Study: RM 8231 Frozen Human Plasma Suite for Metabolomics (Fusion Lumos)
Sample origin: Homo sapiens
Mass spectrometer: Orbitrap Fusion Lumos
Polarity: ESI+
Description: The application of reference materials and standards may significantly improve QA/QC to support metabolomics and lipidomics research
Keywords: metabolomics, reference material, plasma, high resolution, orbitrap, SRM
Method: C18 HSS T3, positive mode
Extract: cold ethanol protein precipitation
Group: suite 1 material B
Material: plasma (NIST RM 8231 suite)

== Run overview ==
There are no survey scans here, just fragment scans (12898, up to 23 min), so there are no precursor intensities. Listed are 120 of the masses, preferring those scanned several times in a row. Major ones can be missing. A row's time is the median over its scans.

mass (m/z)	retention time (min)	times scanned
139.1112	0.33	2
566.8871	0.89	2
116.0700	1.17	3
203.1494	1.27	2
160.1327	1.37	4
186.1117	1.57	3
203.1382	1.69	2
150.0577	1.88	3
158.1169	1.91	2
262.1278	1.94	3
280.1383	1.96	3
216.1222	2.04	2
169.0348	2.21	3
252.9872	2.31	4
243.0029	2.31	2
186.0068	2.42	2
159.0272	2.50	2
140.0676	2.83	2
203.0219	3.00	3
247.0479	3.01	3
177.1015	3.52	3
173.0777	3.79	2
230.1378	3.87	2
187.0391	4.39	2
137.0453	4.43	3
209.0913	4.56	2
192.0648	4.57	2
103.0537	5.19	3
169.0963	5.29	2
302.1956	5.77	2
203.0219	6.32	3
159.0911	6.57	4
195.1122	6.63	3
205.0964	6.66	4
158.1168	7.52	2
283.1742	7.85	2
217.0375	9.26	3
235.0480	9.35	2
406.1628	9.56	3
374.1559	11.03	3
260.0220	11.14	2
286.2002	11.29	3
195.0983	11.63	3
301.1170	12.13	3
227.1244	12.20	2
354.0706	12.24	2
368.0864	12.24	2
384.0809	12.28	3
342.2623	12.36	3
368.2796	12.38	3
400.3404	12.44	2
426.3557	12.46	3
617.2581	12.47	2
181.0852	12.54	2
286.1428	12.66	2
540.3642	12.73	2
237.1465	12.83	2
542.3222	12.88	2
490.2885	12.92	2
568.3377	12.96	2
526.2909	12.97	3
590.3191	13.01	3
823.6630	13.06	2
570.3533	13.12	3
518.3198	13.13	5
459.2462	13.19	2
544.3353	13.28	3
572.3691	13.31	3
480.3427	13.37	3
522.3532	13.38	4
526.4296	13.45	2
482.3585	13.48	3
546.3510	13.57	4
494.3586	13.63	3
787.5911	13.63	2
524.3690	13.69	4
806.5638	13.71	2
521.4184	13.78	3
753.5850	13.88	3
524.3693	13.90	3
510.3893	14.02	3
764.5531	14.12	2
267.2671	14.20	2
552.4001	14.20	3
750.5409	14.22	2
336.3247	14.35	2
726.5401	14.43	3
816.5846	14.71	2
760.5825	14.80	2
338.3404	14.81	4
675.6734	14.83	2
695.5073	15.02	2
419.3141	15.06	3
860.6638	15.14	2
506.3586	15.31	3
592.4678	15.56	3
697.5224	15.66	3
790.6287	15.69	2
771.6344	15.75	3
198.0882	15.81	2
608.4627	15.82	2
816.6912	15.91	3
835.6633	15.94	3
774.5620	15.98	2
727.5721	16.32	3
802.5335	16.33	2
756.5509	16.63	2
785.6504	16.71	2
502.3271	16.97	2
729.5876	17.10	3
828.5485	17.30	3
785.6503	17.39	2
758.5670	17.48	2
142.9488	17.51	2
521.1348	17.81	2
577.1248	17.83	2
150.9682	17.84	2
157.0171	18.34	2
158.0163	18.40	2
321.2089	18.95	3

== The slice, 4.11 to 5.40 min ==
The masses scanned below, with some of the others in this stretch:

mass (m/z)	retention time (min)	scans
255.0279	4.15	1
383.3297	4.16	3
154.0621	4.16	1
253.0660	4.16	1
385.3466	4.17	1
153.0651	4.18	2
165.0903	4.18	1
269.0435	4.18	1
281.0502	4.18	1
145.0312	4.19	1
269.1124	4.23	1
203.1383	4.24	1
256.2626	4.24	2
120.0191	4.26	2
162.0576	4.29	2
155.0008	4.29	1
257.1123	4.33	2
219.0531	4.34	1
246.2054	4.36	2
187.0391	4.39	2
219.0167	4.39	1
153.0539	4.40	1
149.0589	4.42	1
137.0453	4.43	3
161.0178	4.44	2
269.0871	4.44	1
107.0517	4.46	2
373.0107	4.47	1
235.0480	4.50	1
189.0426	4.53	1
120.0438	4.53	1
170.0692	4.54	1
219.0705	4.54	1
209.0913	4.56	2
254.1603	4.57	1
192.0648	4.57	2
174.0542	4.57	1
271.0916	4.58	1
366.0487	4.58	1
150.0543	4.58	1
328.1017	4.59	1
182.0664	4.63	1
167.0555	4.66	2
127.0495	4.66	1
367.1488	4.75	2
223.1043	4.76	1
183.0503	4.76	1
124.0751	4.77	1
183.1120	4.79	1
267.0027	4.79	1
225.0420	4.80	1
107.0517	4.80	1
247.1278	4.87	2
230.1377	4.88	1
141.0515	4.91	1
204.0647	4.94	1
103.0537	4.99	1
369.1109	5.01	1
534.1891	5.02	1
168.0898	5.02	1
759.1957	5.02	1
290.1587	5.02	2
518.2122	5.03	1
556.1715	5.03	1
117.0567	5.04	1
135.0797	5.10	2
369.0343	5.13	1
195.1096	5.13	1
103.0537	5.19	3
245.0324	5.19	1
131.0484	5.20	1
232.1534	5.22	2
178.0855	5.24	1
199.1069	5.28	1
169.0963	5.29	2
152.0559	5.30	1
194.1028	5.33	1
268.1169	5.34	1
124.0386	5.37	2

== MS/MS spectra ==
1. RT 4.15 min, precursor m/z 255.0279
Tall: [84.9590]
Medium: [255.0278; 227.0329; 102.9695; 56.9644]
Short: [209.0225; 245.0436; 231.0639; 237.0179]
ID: Probably not a sample metabolite as such: calcium adduct ion, CaC8H11N2O5+.

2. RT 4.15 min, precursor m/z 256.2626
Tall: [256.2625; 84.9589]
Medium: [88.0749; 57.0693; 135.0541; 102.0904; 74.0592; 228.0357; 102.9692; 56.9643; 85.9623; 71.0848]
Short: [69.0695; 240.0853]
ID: The ion is C16H34NO+.

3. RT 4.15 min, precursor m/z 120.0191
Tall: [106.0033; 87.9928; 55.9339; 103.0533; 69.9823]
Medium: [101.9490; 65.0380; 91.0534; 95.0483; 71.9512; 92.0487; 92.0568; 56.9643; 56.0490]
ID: Precursor loses CH4O to 87.9928. Low-mass fragments fit 65.0380 C5H5+, 56.0490 C3H6N+. No formula scored well. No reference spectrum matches.

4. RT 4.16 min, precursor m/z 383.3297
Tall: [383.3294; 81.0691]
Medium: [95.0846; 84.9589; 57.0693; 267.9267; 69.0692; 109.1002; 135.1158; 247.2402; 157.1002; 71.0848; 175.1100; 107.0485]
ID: Tentatively 3,5-cholestadien-7-one, CC(C)CCCC(C)C1CCC2C3C(=O)C=C4C=CCCC4(C)C3CCC12C or a related isomer (C27H42O, [M+H]+). Likely class: Steroids and steroid derivatives.
Ranked candidates for C27H42O [M+H]+:
  0.41 3,5-cholestadien-7-one, CC(C)CCCC(C)C1CCC2C3C(=O)C=C4C=CCCC4(C)C3CCC12C
  0.20 CC(C)CCCC(C)C1CCC2C3=CC=C4CC(=O)CCC4(C)C3CCC21C
  0.06 CC(C)CCCC(C)C1CCC2C3=CC(=O)C4CC=CCC4(C)C3CCC21C
  0.33 not listed
Fragment ions:
  383.3294 = C27H43O+ precursor
  247.2402 = C18H31+
  175.1100 = C12H15O+
  157.1002 = C12H13+
  135.1158 = C10H15+
  109.1002 = C8H13+
  107.0485 = C7H7O+
  95.0846 = C7H11+
  81.0691 = C6H9+
  71.0848 = C5H11+
  69.0692 = C5H9+
  57.0693 = C4H9+

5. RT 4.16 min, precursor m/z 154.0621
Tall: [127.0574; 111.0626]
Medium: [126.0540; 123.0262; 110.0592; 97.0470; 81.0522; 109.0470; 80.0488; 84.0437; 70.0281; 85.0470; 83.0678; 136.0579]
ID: Low-mass fragments fit 126.0540 C6H8NO2+, 110.0592 C6H8NO+, 84.0437 C4H6NO+, 80.0488 C5H6N+, 70.0281 C3H4NO+. No formula scored well. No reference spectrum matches.

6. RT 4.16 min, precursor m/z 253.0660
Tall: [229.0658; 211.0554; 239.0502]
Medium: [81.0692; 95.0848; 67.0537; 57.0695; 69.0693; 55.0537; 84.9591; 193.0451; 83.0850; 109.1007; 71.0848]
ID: Precursor loses C2H2O to 211.0554, C2H4O2 to 193.0451. Low-mass fragments fit 95.0848 C7H11+, 83.0850 C6H11+, 81.0692 C6H9+, 71.0848 C5H11+, 69.0693 C5H9+, 67.0537 C5H7+, 57.0695 C4H9+, 55.0537 C4H7+. Candidate ion formulas, none certain: C8H17N2O3S2+ 0.28. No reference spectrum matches.

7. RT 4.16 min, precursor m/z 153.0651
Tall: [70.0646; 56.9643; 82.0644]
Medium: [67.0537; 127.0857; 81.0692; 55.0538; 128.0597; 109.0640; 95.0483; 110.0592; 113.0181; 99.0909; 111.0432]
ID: Ion formula probably C7H9N2O2+.
Fragment ions:
  111.0432 = C6H7O2+ (CH2N2 lost)
  110.0592 = C6H8NO+ (HNCO lost)
  95.0483 = C6H7O+ (CH2N2O lost)
  82.0644 = C5H8N+ (C2HNO2 lost)
  81.0692 = C6H9+ (CN2O2 lost)
  70.0646 = C4H8N+ (C3HNO2 lost)
  67.0537 = C5H7+ (C2H2N2O2 lost)
  55.0538 = C4H7+ (C3H2N2O2 lost)

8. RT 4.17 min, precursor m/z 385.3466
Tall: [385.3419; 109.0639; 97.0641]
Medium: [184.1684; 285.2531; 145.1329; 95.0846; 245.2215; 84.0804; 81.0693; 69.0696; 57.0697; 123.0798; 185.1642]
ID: Low-mass fragments fit 145.1329 C7H17N2O+, 123.0798 C8H11O+, 109.0639 C7H9O+, 97.0641 C6H9O+, 95.0846 C7H11+, 84.0804 C5H10N+, 81.0693 C6H9+, 69.0696 C5H9+, 57.0697 C4H9+. Commonly read as 84.0804 (lysine or pipecolate immonium), though other structures fit. No formula scored well. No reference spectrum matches.

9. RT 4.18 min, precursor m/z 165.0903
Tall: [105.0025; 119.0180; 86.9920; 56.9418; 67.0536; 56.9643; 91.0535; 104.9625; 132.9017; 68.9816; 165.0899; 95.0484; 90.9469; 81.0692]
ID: Ion formula probably C10H13O2+. Much of the strong signal is not assigned to this ion.

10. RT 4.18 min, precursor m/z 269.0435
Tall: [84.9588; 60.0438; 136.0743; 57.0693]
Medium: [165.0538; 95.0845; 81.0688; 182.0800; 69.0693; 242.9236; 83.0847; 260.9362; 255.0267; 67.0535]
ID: Low-mass fragments fit 136.0743 C8H10NO+, 69.0693 C5H9+, 67.0535 C5H7+, 60.0438 C2H6NO+, 57.0693 C4H9+. Commonly read as 136.0743 (tyrosine immonium), though other structures fit. No formula scored well. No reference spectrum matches.

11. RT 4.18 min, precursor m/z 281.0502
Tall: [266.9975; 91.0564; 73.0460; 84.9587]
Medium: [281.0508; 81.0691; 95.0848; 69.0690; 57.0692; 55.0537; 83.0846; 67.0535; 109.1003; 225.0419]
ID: Reads as siloxane background ion.

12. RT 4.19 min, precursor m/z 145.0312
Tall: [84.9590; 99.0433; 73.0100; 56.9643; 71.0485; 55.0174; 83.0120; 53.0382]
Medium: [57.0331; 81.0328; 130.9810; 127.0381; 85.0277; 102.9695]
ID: The ion is C6H9O2S+. Another ion of the same compound would help confirm this.
Fragment ions:
  99.0433 = C5H7O2+ (CH2S lost)
  85.0277 = C4H5O2+ (C2H4S lost)
  83.0120 = C4H3O2+ (C2H6S lost)
  81.0328 = C5H5O+ (CH4OS lost)
  73.0100 = C3H5S+ (C3H4O2 lost)
  71.0485 = C4H7O+ (C2H2OS lost)
  57.0331 = C3H5O+ (C3H4OS lost)
  55.0174 = C3H3O+ (C3H6OS lost)
  53.0382 = C4H5+ (C2H4O2S lost)

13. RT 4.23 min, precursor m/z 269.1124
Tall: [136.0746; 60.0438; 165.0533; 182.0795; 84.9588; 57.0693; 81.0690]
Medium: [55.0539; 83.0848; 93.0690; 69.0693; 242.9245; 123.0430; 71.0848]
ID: Likely Ser-Tyr, NC(CO)C(=O)NC(Cc1ccc(O)cc1)C(=O)O or a close isomer (C12H16N2O5, [M+H]+).
Ranked candidates for C12H16N2O5 [M+H]+:
  0.35 Ser-Tyr, NC(CO)C(=O)NC(Cc1ccc(O)cc1)C(=O)O
  0.65 not listed
Fragment ions:
  182.0795 = C9H12NO3+ (C3H5NO2 lost)
  165.0533 = C9H9O3+
  136.0746 = C8H10NO+
  123.0430 = C7H7O2+
  93.0690 = C7H9+
  83.0848 = C6H11+
  81.0690 = C6H9+
  71.0848 = C5H11+
  69.0693 = C5H9+
  60.0438 = C2H6NO+
  57.0693 = C4H9+
  55.0539 = C4H7+

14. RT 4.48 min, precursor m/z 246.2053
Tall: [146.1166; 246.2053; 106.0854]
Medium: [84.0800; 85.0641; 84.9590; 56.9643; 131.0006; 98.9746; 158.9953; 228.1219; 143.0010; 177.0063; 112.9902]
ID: C13H28NO3+; most likely C13H27NO3 as [M+H]+. No structure assigned.
Ranked candidates for C13H27NO3 [M+H]+:
  0.13 CC(C)(O)CON1C(C)(C)CC(O)CC1(C)C
  0.12 CC1(C)CC(O)CC(C)(C)N1CCOCCO (in silico)
  0.04 CC1(C)CC(O)CC(C)(C)N1C(C)(O)CCO
  0.71 not listed
Fragment ions:
  246.2053 = C13H28NO3+ precursor
  146.1166 = C7H16NO2+
  106.0854 = C4H12NO2+
  85.0641 = C5H9O+
  84.0800 = C5H10N+

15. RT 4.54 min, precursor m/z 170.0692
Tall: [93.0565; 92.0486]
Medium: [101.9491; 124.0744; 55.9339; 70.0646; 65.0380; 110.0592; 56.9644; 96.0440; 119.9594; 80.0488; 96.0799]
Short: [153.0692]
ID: Low-mass fragments fit 124.0744 C7H10NO+, 110.0592 C6H8NO+, 96.0799 C6H10N+, 96.0440 C5H6NO+, 92.0486 C6H6N+, 80.0488 C5H6N+, 65.0380 C5H5+. No formula scored well. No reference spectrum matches.

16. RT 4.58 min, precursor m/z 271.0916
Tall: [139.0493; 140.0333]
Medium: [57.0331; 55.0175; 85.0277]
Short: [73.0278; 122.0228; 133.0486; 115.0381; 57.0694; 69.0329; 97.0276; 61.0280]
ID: C11H15N2O6+; most likely C11H14N2O6 as [M+H]+. No structure assigned.
Ranked candidates for C11H14N2O6 [M+H]+:
  0.09 1 Beta-ribofuranosylpyridin-4-one 3-carboxamide, NC(=O)c1cn(C2OC(CO)C(O)C2O)ccc1=O
  0.06 NC(=O)c1cccn(C2OC(CO)C(O)C2O)c1=O
  0.85 not listed
Fragment ions:
  140.0333 = C6H6NO3+
  139.0493 = C6H7N2O2+
  122.0228 = C6H4NO2+
  85.0277 = C4H5O2+
  73.0278 = C3H5O2+
  57.0331 = C3H5O+
  55.0175 = C3H3O+

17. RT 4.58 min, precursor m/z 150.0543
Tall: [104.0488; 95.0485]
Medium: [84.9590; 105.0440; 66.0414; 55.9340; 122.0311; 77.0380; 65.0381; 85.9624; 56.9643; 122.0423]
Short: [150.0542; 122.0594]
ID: The ion is C8H8NO2+.
Fragment ions:
  150.0542 = C8H8NO2+ precursor
  104.0488 = C7H6N+ (CH2O2 lost)
  95.0485 = C6H7O+ (C2HNO lost)
  77.0380 = C6H5+ (C2H3NO2 lost)
  65.0381 = C5H5+ (C3H3NO2 lost)

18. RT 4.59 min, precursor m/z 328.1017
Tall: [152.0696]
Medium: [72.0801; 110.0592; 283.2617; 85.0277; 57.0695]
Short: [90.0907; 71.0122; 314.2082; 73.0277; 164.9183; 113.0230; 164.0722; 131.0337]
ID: Level 3: C14H17NO8 | [M+H]+ | Acetaminophen glucuronide or isomer | C1(O)C(O)C(Oc2ccc(NC(C)=O)cc2)OC(C(=O)O)C1O.
Fragment ions:
  152.0696 = C8H10NO2+
  113.0230 = C5H5O3+
  110.0592 = C6H8NO+
  85.0277 = C4H5O2+
  73.0277 = C3H5O2+
  71.0122 = C3H3O2+

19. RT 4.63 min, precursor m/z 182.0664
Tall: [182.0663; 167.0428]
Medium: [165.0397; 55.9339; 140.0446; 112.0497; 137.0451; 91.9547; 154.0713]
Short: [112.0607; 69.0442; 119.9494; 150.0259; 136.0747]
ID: C6H8N5O2+; most likely C6H7N5O2 as [M+H]+. No structure assigned.
Ranked candidates for C6H7N5O2 [M+H]+:
  0.10 2-imino-7-methyl-3H-purine-6,8-diol, Cn1c(=O)[nH]c2[nH]c(N)nc(=O)c21
  0.90 not listed
Fragment ions:
  182.0663 = C6H8N5O2+ precursor
  167.0428 = C5H5N5O2+•
  165.0397 = C6H5N4O2+ (NH3 lost)
  154.0713 = C5H8N5O+ (CO lost)
  140.0446 = C5H6N3O2+ (CH2N2 lost)
  137.0451 = C5H5N4O+ (CH3NO lost)
  112.0497 = C4H6N3O+ (C2H2N2O lost)
  69.0442 = C3H5N2+

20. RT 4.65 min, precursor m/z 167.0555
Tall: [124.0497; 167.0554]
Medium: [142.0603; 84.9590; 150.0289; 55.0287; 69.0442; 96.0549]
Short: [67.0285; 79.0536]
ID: The ion is C6H7N4O2+. Likely class: Imidazopyrimidines.
Fragment ions:
  167.0554 = C6H7N4O2+ precursor
  150.0289 = C6H4N3O2+ (NH3 lost)
  124.0497 = C5H6N3O+ (HNCO lost)
  96.0549 = C4H6N3+ (C2HNO2 lost)
  69.0442 = C3H5N2+ (C3H2N2O2 lost)
  55.0287 = C2H3N2+

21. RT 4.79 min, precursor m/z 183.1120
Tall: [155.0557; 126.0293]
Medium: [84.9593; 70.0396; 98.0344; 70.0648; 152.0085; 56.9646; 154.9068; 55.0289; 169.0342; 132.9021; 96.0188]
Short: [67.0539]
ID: Ion formula probably C9H15N2O2+. Another ion of the same compound would help confirm this. Much of the strong signal is not assigned to this ion.

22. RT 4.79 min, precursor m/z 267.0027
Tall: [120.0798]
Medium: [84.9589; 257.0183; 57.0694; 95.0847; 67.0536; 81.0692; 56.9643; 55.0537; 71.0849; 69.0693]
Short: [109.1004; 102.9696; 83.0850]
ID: Low-mass fragments fit 57.0694 C4H9+, 55.0537 C4H7+. No formula scored well. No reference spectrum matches.

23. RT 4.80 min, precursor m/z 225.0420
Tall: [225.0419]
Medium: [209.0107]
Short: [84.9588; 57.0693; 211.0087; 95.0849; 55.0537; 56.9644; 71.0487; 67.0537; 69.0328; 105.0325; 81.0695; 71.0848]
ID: Low-mass fragments fit 81.0695 C6H9+, 71.0848 C5H11+, 71.0487 C4H7O+, 69.0328 C4H5O+, 67.0537 C5H7+, 57.0693 C4H9+, 55.0537 C4H7+. No formula scored well. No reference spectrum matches.

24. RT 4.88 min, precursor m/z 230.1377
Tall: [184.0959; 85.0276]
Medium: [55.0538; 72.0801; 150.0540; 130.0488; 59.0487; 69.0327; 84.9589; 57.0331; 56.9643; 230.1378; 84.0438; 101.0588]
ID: [M+H]+ of CAR 4:1, C11H19NO4 (rule-based lipid annotation).
Fragment ions:
  230.1378 = C11H20NO4+ precursor
  184.0959 = C9H14NO3+ (C2H6O lost)
  150.0540 = C8H8NO2+
  130.0488 = C5H8NO3+
  101.0588 = C5H9O2+
  85.0276 = C4H5O2+
  84.0438 = C4H6NO+
  72.0801 = C4H10N+
  69.0327 = C4H5O+
  59.0487 = C3H7O+
  57.0331 = C3H5O+
  55.0538 = C4H7+

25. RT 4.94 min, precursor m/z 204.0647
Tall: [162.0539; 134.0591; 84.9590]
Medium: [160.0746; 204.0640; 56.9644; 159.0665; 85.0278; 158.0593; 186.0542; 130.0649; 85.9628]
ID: The ion is C11H10NO3+.
Fragment ions:
  204.0640 = C11H10NO3+ precursor
  186.0542 = C11H8NO2+ (H2O lost)
  162.0539 = C9H8NO2+ (C2H2O lost)
  160.0746 = C10H10NO+ (CO2 lost)
  159.0665 = C10H9NO+•
  158.0593 = C10H8NO+ (CH2O2 lost)
  134.0591 = C8H8NO+ (C3H2O2 lost)
  130.0649 = C9H8N+ (C2H2O3 lost)
  85.0278 = C4H5O2+

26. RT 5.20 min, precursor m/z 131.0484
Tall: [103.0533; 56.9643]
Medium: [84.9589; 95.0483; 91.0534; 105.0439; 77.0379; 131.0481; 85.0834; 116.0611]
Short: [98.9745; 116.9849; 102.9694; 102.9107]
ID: The ion is C9H7O+.
Fragment ions:
  131.0481 = C9H7O+ precursor
  103.0533 = C8H7+ (CO lost)
  77.0379 = C6H5+ (C3H2O lost)

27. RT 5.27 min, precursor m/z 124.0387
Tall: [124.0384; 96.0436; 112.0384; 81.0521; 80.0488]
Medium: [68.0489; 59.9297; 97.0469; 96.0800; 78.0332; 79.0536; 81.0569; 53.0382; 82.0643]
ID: The ion is C6H6NO2+. May be an in-source fragment.
Fragment ions:
  124.0384 = C6H6NO2+ precursor
  96.0436 = C5H6NO+ (CO lost)
  80.0488 = C5H6N+ (CO2 lost)
  78.0332 = C5H4N+ (CH2O2 lost)
  68.0489 = C4H6N+ (C2O2 lost)
  53.0382 = C4H5+ (C2HNO2 lost)

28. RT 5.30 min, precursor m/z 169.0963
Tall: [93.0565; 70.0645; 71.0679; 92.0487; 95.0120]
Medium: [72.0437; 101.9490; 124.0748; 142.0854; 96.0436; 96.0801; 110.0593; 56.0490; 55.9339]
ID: The ion is C8H13N2O2+.
Fragment ions:
  142.0854 = C7H12NO2+ (HCN lost)
  124.0748 = C7H10NO+ (CH3NO lost)
  110.0593 = C6H8NO+ (C2H5NO lost)
  96.0801 = C6H10N+ (C2H3NO2 lost)
  96.0436 = C5H6NO+ (C3H7NO lost)
  95.0120 = C5H3O2+ (C3H10N2 lost)
  93.0565 = C6H7N+•
  92.0487 = C6H6N+ (C2H7NO2 lost)
  72.0437 = C3H6NO+ (C5H7NO lost)
  70.0645 = C4H8N+ (C4H5NO2 lost)
  56.0490 = C3H6N+

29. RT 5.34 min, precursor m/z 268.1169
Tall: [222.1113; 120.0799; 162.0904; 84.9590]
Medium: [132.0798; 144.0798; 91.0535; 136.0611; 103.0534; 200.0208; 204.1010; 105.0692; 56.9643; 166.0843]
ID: C13H18NO5+; most likely C13H17NO5 as [M+H]+. No structure assigned.
Fragment ions:
  222.1113 = C12H16NO3+ (CH2O2 lost)
  204.1010 = C12H14NO2+ (CH2O2 + H2O lost)
  166.0843 = C9H12NO2+
  162.0904 = C10H12NO+
  144.0798 = C10H10N+
  132.0798 = C9H10N+
  120.0799 = C8H10N+
  105.0692 = C8H9+
  103.0534 = C8H7+
  91.0535 = C7H7+

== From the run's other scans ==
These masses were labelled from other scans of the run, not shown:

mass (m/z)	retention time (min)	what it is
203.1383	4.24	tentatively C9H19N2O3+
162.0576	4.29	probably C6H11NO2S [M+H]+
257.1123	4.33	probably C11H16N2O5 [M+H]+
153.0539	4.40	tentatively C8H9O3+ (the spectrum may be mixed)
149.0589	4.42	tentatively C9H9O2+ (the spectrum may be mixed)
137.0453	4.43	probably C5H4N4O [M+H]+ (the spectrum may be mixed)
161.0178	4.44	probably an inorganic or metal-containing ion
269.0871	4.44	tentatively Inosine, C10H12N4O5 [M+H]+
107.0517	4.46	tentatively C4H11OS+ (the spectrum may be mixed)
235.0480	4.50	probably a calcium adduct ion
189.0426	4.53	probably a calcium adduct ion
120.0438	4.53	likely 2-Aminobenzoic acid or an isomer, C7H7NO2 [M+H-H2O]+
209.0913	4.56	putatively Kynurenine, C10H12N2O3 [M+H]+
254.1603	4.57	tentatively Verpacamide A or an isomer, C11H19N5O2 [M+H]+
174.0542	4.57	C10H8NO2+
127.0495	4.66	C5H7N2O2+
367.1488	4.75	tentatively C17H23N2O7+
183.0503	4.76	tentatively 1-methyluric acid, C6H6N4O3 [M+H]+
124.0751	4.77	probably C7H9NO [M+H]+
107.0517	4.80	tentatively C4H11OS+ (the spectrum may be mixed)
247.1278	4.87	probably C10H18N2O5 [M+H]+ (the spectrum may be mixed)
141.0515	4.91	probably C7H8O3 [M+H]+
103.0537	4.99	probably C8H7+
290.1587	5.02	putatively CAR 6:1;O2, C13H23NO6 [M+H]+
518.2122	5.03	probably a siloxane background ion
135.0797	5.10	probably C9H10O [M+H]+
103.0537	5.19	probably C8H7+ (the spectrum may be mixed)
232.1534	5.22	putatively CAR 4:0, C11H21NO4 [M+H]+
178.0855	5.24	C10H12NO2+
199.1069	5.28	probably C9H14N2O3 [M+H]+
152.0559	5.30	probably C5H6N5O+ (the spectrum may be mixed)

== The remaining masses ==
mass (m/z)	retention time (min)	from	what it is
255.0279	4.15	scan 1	probably a calcium adduct ion
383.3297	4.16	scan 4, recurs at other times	tentatively 3,5-cholestadien-7-one or an isomer, C27H42O [M+H]+ (perhaps background, or a peak's tail)
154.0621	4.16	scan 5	not assigned
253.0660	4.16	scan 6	not assigned
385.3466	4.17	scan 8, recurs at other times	not assigned (perhaps background, or a peak's tail)
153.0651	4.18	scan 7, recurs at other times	tentatively C7H9N2O2+ (perhaps background, or a peak's tail)
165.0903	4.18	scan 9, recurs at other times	tentatively C10H13O2+ (the spectrum may be mixed) (perhaps background, or a peak's tail)
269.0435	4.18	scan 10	not assigned
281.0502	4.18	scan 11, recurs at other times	probably a siloxane background ion (perhaps background, or a peak's tail)
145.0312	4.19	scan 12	probably C6H9O2S+
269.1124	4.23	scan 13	likely Ser-Tyr or an isomer, C12H16N2O5 [M+H]+
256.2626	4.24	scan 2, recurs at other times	probably C16H34NO+ (perhaps background, or a peak's tail)
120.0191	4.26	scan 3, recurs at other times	not assigned (perhaps background, or a peak's tail)
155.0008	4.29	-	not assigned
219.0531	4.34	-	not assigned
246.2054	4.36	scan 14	probably C13H27NO3 [M+H]+
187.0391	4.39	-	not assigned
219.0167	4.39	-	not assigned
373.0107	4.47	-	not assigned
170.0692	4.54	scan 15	not assigned
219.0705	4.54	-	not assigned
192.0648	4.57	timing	probably [M+H-NH3]+ of the molecule that gives 209.0913 (putatively Kynurenine)
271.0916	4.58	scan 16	probably C11H14N2O6 [M+H]+
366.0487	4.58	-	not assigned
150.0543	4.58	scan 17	C8H8NO2+
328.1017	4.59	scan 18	tentatively Acetaminophen glucuronide or an isomer, C14H17NO8 [M+H]+
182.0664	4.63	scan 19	probably C6H7N5O2 [M+H]+
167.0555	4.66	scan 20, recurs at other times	C6H7N4O2+ (perhaps background, or a peak's tail)
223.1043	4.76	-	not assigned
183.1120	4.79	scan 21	tentatively C9H15N2O2+ (the spectrum may be mixed)
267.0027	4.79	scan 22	not assigned
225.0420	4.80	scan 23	not assigned
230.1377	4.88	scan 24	CAR 4:1, C11H19NO4 [M+H]+
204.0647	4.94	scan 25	C11H10NO3+
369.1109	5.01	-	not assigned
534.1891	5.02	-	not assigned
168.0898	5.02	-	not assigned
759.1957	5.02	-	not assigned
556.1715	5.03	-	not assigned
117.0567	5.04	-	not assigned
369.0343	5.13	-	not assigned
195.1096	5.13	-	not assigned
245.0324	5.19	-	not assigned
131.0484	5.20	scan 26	C9H7O+
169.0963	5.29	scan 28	C8H13N2O2+
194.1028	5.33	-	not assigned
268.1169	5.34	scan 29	probably C13H17NO5 [M+H]+
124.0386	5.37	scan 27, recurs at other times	C6H6NO2+ (perhaps background, or a peak's tail)

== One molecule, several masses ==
- At 4.56 min, 2 masses probably come from one molecule, putatively Kynurenine (C10H12N2O3): 209.0913 [M+H]+ and 192.0648 [M+H-NH3]+.